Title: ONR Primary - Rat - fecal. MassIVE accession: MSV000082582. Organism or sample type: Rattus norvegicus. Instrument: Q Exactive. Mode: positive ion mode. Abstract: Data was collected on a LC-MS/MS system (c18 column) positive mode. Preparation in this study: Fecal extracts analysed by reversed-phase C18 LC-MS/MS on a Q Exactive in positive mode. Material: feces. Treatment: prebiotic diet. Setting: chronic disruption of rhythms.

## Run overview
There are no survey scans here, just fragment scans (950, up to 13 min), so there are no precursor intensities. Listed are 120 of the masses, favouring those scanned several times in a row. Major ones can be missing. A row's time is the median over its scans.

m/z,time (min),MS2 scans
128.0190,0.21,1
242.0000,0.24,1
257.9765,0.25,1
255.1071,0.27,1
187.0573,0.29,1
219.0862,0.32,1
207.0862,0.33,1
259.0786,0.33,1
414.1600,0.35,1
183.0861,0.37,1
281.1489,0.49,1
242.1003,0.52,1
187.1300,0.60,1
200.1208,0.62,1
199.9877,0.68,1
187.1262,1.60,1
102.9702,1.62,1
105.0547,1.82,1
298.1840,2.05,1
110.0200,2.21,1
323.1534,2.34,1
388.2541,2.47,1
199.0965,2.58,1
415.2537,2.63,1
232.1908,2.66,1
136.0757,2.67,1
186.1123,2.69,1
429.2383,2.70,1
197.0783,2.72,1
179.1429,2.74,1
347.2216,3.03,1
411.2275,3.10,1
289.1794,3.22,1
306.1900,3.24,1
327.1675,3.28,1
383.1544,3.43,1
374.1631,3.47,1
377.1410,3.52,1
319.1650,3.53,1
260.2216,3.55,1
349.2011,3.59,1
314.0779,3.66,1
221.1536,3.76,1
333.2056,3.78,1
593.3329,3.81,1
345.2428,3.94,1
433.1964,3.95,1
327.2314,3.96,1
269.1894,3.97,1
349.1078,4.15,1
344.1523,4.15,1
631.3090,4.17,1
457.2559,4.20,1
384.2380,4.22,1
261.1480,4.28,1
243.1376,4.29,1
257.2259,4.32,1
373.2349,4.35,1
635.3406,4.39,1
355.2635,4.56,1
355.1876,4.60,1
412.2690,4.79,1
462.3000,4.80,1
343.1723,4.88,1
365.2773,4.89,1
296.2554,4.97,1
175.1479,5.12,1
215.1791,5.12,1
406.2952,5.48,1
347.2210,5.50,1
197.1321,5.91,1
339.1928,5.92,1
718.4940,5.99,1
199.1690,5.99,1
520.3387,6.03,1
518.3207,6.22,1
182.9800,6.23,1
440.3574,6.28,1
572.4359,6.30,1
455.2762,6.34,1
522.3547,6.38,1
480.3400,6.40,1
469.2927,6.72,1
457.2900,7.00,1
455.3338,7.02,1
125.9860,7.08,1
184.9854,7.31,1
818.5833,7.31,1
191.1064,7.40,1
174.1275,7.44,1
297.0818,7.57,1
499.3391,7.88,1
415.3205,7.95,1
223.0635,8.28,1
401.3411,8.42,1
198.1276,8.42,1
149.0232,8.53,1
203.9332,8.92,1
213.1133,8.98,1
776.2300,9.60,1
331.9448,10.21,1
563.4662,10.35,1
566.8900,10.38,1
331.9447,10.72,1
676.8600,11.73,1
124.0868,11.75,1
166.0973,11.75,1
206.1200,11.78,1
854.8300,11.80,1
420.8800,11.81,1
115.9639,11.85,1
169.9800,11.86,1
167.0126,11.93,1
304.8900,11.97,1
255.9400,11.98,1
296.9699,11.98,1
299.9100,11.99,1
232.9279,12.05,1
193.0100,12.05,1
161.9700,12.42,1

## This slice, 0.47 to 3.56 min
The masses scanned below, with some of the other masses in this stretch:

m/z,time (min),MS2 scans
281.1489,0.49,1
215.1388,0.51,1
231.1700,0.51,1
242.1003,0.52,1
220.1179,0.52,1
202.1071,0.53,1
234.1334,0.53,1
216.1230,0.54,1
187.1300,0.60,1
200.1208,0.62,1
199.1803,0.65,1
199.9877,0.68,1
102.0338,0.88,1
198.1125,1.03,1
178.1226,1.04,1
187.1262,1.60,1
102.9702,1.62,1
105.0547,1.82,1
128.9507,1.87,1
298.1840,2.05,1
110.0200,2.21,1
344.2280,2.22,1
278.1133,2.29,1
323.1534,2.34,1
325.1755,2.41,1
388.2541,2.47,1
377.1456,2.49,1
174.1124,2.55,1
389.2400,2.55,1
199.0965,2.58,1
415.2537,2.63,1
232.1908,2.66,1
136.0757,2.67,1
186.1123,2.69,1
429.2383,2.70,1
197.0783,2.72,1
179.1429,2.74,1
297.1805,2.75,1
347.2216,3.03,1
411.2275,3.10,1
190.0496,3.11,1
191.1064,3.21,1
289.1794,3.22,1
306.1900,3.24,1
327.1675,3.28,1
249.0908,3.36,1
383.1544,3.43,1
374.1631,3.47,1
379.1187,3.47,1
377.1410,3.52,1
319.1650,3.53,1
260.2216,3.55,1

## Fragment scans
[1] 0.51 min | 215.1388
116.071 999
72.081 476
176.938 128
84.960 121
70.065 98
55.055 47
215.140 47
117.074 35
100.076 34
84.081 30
Neutral formula C10H18N2O3 ([M+H]+); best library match Valylproline, SMILES CC(C)C(N)C(=O)N1CCCC1C(=O)O.
Fragment ions:
- 215.140 precursor
- 116.071 C5H10NO2+ (*N1CCCC1C(=O)O)
- 84.081 C5H10N+
- 72.081 C4H10N+ valine immonium
- 70.065 C4H8N+ pyrrolinium (proline/pyrrolidine immonium)
- 55.055 C4H7+

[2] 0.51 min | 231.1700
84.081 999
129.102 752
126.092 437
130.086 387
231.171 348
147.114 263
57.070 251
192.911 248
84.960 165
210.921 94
C11H23N2O3+; most likely C11H22N2O3 as [M+H]+. No structure assigned. Estimated probability 0.94.
Structure candidates for C11H22N2O3 [M+H]+, most likely first:
- 6-amino-2-(3-methylbutanoylamino)hexanoic acid, CC(C)CC(=O)NC(CCCCN)C(=O)O, p=12%
- Lys-C5:0, CCCCC(=O)NC(CCCCN)C(=O)O (in silico), p=12%
- 2-amino-6-(pentanoylamino)hexanoic acid, CCCCC(=O)NCCCCC(N)C(=O)O (in silico), p=3%
- none of these, p=73%
Fragment ions:
- 231.171 precursor
- 147.114 C6H15N2O2+ loss of C5H8O
- 130.086 C6H12NO2+
- 129.102 C6H13N2O+
- 126.092 C7H12NO+
- 84.081 C5H10N+
- 57.070 C4H9+

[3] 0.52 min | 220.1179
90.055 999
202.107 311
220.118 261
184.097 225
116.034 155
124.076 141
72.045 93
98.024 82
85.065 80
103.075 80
[M+H]+ of pantothenic acid (C9H17NO5); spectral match. CC(C)(CO)C(O)C(=O)NCCC(=O)O.
Fragment ions:
- 220.118 precursor
- 202.107 C9H16NO4+ loss of H2O
- 184.097 C9H14NO3+ loss of 2 H2O
- 124.076 C7H10NO+
- 116.034 C4H6NO3+ (*C(=O)NCCC(=O)O)
- 103.075 C5H11O2+ (*C(O)C(C)(C)CO)
- 98.024 C4H4NO2+
- 90.055 C3H8NO2+
- 85.065 C5H9O+
- 72.045 C3H6NO+

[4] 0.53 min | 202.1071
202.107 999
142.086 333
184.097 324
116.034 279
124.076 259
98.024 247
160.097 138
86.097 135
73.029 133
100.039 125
Elutes with scan 3, and together they fit one molecule, C9H17NO5, as [M+H]+ there and [M+H-H2O]+ here. That would make the ion C9H16NO4+.
Fragment ions:
- 202.107 precursor
- 184.097 C9H14NO3+ loss of H2O
- 160.097 C7H14NO3+ loss of C2H2O
- 142.086 C7H12NO2+ loss of C2H4O2
- 124.076 C7H10NO+ loss of C2H6O3
- 116.034 C4H6NO3+ loss of C5H10O
- 100.039 C4H6NO2+
- 98.024 C4H4NO2+
- 86.097 C5H12N+
- 73.029 C3H5O2+

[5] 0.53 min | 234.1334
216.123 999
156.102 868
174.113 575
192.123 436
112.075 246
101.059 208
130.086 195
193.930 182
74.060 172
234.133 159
C10H20NO5+; most likely C10H19NO5 as [M+H]+. No structure assigned. Estimated probability 0.94.
Fragment ions:
- 234.133 precursor
- 216.123 C10H18NO4+ loss of H2O
- 192.123 C8H18NO4+ loss of C2H2O
- 174.113 C8H16NO3+ loss of C2H4O2
- 156.102 C8H14NO2+ loss of C2H6O3
- 130.086 C6H12NO2+
- 112.075 C6H10NO+
- 101.059 C5H9O2+
- 74.060 C3H8NO+

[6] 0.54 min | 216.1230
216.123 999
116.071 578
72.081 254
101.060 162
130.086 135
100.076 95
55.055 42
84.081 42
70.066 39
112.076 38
Appears at about the same time as scan 5, and the two masses fit one molecule, C10H19NO5, as [M+H]+ there and [M+H-H2O]+ here. So this ion is probably C10H18NO4+.
Fragment ions:
- 216.123 precursor
- 130.086 C6H12NO2+ loss of C4H6O2
- 116.071 C5H10NO2+
- 112.076 C6H10NO+
- 101.060 C5H9O2+
- 100.076 C5H10NO+
- 84.081 C5H10N+
- 72.081 C4H10N+
- 70.066 C4H8N+
- 55.055 C4H7+

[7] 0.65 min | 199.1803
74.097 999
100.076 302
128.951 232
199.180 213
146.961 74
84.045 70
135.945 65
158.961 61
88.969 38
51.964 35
C11H23N2O+; most likely C11H22N2O as [M+H]+. No structure assigned. Estimated probability 0.98.
Structure candidates for C11H22N2O [M+H]+, most likely first:
- 3-cyclohexyl-1,1-diethylurea, CCN(CC)C(=O)NC1CCCCC1, p=18%
- none of these, p=82%
Fragment ions:
- 199.180 precursor
- 100.076 C5H10NO+ loss of C6H13N
- 84.045 C4H6NO+
- 74.097 C4H12N+

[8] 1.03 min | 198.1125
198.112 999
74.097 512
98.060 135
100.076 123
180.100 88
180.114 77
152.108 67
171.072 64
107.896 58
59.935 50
Composition C10H16NO3+; not identified further. Estimated probability 1.00.
Fragment ions:
- 198.112 precursor
- 152.108 C9H14NO+ loss of CH2O2
- 100.076 C5H10NO+ loss of C5H6O2
- 98.060 C5H8NO+
- 74.097 C4H12N+

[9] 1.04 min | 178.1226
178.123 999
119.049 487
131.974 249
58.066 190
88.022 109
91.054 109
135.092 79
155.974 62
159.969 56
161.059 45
Composition C11H16NO+; not identified further. Estimated probability 1.00.
Structure candidates for C11H16NO [M]+, most likely first:
- trimethyl(phenacyl)azanium, C[N+](C)(C)CC(=O)c1ccccc1, p=23%
- (3-formylphenyl)methyl-trimethylazanium, C[N+](C)(C)Cc1cccc(C=O)c1, p=18%
- (2-formylphenyl)methyl-trimethylazanium, C[N+](C)(C)Cc1ccccc1C=O, p=17%
- (4-formylphenyl)methyl-trimethylazanium, C[N+](C)(C)Cc1ccc(C=O)cc1, p=4%
- none of these, p=38%
Fragment ions:
- 178.123 precursor
- 119.049 C8H7O+ loss of C3H9N
- 91.054 C7H7+ loss of C4H9NO
- 58.066 C3H8N+

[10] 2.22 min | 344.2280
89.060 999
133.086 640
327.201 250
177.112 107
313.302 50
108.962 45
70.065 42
heptaethylene glycol, OCCOCCOCCOCCOCCOCCOCCO; C14H30O8, [M+NH4]+. No standard was run. Estimated probability 0.95.
Structure candidates for C14H30O8 [M+NH4]+, most likely first:
- heptaethylene glycol, OCCOCCOCCOCCOCCOCCOCCO, p=95%
- none of these, p=5%
Fragment ions:
- 327.201 C14H31O8+ loss of NH3
- 177.112 C8H17O4+ (*CCOCCOCCOCCO)
- 133.086 C6H13O3+ (*CCOCCOCCO)
- 89.060 C4H9O2+ (*CCOCCO)

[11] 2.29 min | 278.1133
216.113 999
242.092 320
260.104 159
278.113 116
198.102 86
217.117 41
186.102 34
C13H16N3O4+; most likely C13H15N3O4 as [M+H]+. No structure assigned. Estimated probability 0.72.
Fragment ions:
- 278.113 precursor
- 260.104 C13H14N3O3+ loss of H2O
- 242.092 C13H12N3O2+ loss of 2 H2O
- 216.113 C12H14N3O+ loss of CH2O3
- 198.102 C12H12N3+ loss of CH4O4

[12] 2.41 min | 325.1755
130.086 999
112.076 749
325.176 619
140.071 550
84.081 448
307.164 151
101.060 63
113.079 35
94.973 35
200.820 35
Ion formula probably C16H25N2O5+. Estimated probability 0.63.
Fragment ions:
- 325.176 precursor
- 307.164 C16H23N2O4+ loss of H2O
- 140.071 C7H10NO2+
- 130.086 C6H12NO2+
- 112.076 C6H10NO+
- 101.060 C5H9O2+
- 84.081 C5H10N+

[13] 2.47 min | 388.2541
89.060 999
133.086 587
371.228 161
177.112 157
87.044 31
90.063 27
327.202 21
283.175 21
Octaethylene glycol, OCCOCCOCCOCCOCCOCCOCCOCCO; C16H34O9, [M+NH4]+. No standard was run. Estimated probability 0.90.
Structure candidates for C16H34O9 [M+NH4]+, most likely first:
- Octaethylene glycol, OCCOCCOCCOCCOCCOCCOCCOCCO, p=90%
- none of these, p=10%
Fragment ions:
- 371.228 C16H35O9+ loss of NH3
- 177.112 C8H17O4+ (*CCOCCOCCOCCO)
- 133.086 C6H13O3+ (*CCOCCOCCO)
- 89.060 C4H9O2+ (*CCOCCO)

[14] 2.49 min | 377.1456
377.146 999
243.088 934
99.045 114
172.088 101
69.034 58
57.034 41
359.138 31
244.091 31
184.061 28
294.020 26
Neutral formula C17H20N4O6 ([M+H]+); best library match Riboflavin, SMILES Cc1cc2nc3c(O)nc(=O)nc-3n(CC(O)C(O)C(O)CO)c2cc1C. Stereochemistry is not determined.
Fragment ions:
- 377.146 precursor
- 243.088 C12H11N4O2+ (*n1c2nc(=O)nc(O)c-2nc2cc(C)c(C)cc21)
- 172.088 C10H10N3+
- 99.045 C5H7O2+
- 69.034 C4H5O+
- 57.034 C3H5O+

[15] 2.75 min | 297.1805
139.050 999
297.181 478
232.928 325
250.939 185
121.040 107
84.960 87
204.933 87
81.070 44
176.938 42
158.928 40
Composition C15H25N2O4+; not identified further. This ion alone may not settle the call. Estimated probability 0.91.
Fragment ions:
- 297.181 precursor
- 139.050 C6H7N2O2+
- 121.040 C6H5N2O+
- 81.070 C6H9+

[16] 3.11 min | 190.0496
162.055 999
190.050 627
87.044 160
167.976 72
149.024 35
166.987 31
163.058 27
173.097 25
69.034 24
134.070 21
C10H8NO3+; most likely C10H7NO3 as [M+H]+. No structure assigned. Estimated probability 0.86.
Structure candidates for C10H7NO3 [M+H]+, most likely first:
- Kynurenic acid, O=C(O)c1cc(=O)c2ccccc2[nH]1, p=32%
- none of these, p=68%
Fragment ions:
- 190.050 precursor
- 162.055 C9H8NO2+ loss of CO

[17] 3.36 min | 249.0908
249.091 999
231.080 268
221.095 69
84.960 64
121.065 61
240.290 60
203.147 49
Composition C17H13O2+; not identified further. Estimated probability 0.96.
Structure candidates for C17H12O2 [M+H]+, most likely first:
- 2,2'-spirobi[3H-indene]-1,1'-dione, O=C1c2ccccc2CC12Cc1ccccc1C2=O, p=11%
- 3'-methylidenespiro[fluorene-9,5'-oxolane]-2'-one, C=C1CC2(OC1=O)c1ccccc1-c1ccccc12, p=6%
- spiro[1,2-dihydroindene-3,2'-indene]-1',3'-dione, O=C1c2ccccc2C(=O)C12CCc1ccccc12, p=5%
- none of these, p=78%
Fragment ions:
- 249.091 precursor
- 231.080 C17H11O+ loss of H2O
- 221.095 C16H13O+ loss of CO

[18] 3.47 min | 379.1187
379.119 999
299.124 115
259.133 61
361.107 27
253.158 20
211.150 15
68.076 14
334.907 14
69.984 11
C17H24NaO6S+; most likely C17H24O6S as [M+Na]+. No structure assigned. This ion alone may not settle the call. Estimated probability 0.90.
Fragment ions:
- 379.119 precursor
- 299.124 C16H20NaO4+ loss of CH4O2S
- 259.133 C16H19O3+

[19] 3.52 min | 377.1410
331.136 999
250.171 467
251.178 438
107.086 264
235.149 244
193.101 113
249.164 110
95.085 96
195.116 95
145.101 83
Formula only (level 4): ion C20H25O5S+; adduct uncertain.
Fragment ions:
- 331.136 C19H23O3S+ loss of CH2O2
- 251.178 C19H23+
- 250.171 C19H22+•
- 249.164 C19H21+
- 235.149 C18H19+
- 195.116 C15H15+
- 193.101 C15H13+
- 145.101 C11H13+
- 107.086 C8H11+
- 95.085 C7H11+

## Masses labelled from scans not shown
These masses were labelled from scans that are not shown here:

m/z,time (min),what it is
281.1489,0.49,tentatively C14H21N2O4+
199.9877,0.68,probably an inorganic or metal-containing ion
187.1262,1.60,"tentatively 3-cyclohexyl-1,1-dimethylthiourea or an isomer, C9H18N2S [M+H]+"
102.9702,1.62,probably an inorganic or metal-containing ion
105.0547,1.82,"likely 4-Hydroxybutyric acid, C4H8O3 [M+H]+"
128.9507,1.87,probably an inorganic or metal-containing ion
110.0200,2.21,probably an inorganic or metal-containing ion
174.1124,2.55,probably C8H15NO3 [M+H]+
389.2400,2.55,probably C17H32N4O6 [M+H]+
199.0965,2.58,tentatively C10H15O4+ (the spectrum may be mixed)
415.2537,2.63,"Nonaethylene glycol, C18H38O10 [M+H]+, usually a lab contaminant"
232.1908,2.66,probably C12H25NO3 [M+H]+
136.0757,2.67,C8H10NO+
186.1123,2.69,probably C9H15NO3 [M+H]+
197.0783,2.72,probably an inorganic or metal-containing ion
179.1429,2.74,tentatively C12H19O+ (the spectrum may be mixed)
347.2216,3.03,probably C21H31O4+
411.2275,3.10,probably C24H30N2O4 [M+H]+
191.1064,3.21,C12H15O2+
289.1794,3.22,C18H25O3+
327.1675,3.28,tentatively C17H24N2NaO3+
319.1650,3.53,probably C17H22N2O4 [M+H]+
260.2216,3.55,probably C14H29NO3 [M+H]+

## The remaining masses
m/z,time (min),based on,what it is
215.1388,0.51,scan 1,"putatively Valylproline, C10H18N2O3 [M+H]+"
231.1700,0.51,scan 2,probably C11H22N2O3 [M+H]+
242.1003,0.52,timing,probably [M+Na]+ of the molecule that gives 220.1179 (putatively pantothenic acid)
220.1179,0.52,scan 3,"putatively pantothenic acid, C9H17NO5 [M+H]+"
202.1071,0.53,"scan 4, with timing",probably [M+H-H2O]+ of the molecule that gives 220.1179 (putatively pantothenic acid)
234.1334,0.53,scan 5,probably C10H19NO5 [M+H]+
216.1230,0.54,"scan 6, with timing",probably [M+H-H2O]+ of the molecule that gives 234.1334 (C10H19NO5)
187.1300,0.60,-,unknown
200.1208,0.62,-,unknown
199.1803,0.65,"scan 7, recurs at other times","probably C11H22N2O [M+H]+ (perhaps background, or a peak's tail)"
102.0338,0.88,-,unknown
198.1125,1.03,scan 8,C10H16NO3+
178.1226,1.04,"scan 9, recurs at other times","C11H16NO+ (perhaps background, or a peak's tail)"
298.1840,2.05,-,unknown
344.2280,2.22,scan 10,"heptaethylene glycol, C14H30O8 [M+NH4]+, usually a lab contaminant"
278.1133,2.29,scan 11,probably C13H15N3O4 [M+H]+
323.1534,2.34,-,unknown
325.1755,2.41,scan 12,tentatively C16H25N2O5+
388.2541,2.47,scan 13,"Octaethylene glycol, C16H34O9 [M+NH4]+, usually a lab contaminant"
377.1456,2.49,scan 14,"putatively Riboflavin, C17H20N4O6 [M+H]+"
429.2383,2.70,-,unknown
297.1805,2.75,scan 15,probably C15H25N2O4+
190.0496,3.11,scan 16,probably C10H7NO3 [M+H]+
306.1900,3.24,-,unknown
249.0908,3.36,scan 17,C17H13O2+
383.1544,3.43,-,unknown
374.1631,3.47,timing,probably [M+NH4]+ of the molecule that gives 379.1187 (C17H24O6S)
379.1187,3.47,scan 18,probably C17H24O6S [M+Na]+
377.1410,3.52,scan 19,C20H25O5S+

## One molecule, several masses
- At 0.52 min, 3 masses probably come from one molecule, putatively pantothenic acid (C9H17NO5): 220.1179 [M+H]+, 242.1003 [M+Na]+ and 202.1071 [M+H-H2O]+.
- At 0.53 min, 2 masses probably come from one molecule, C10H19NO5: 234.1334 [M+H]+ and 216.1230 [M+H-H2O]+.
- At 3.47 min, 2 masses probably come from one molecule, C17H24O6S: 379.1187 [M+Na]+ and 374.1631 [M+NH4]+.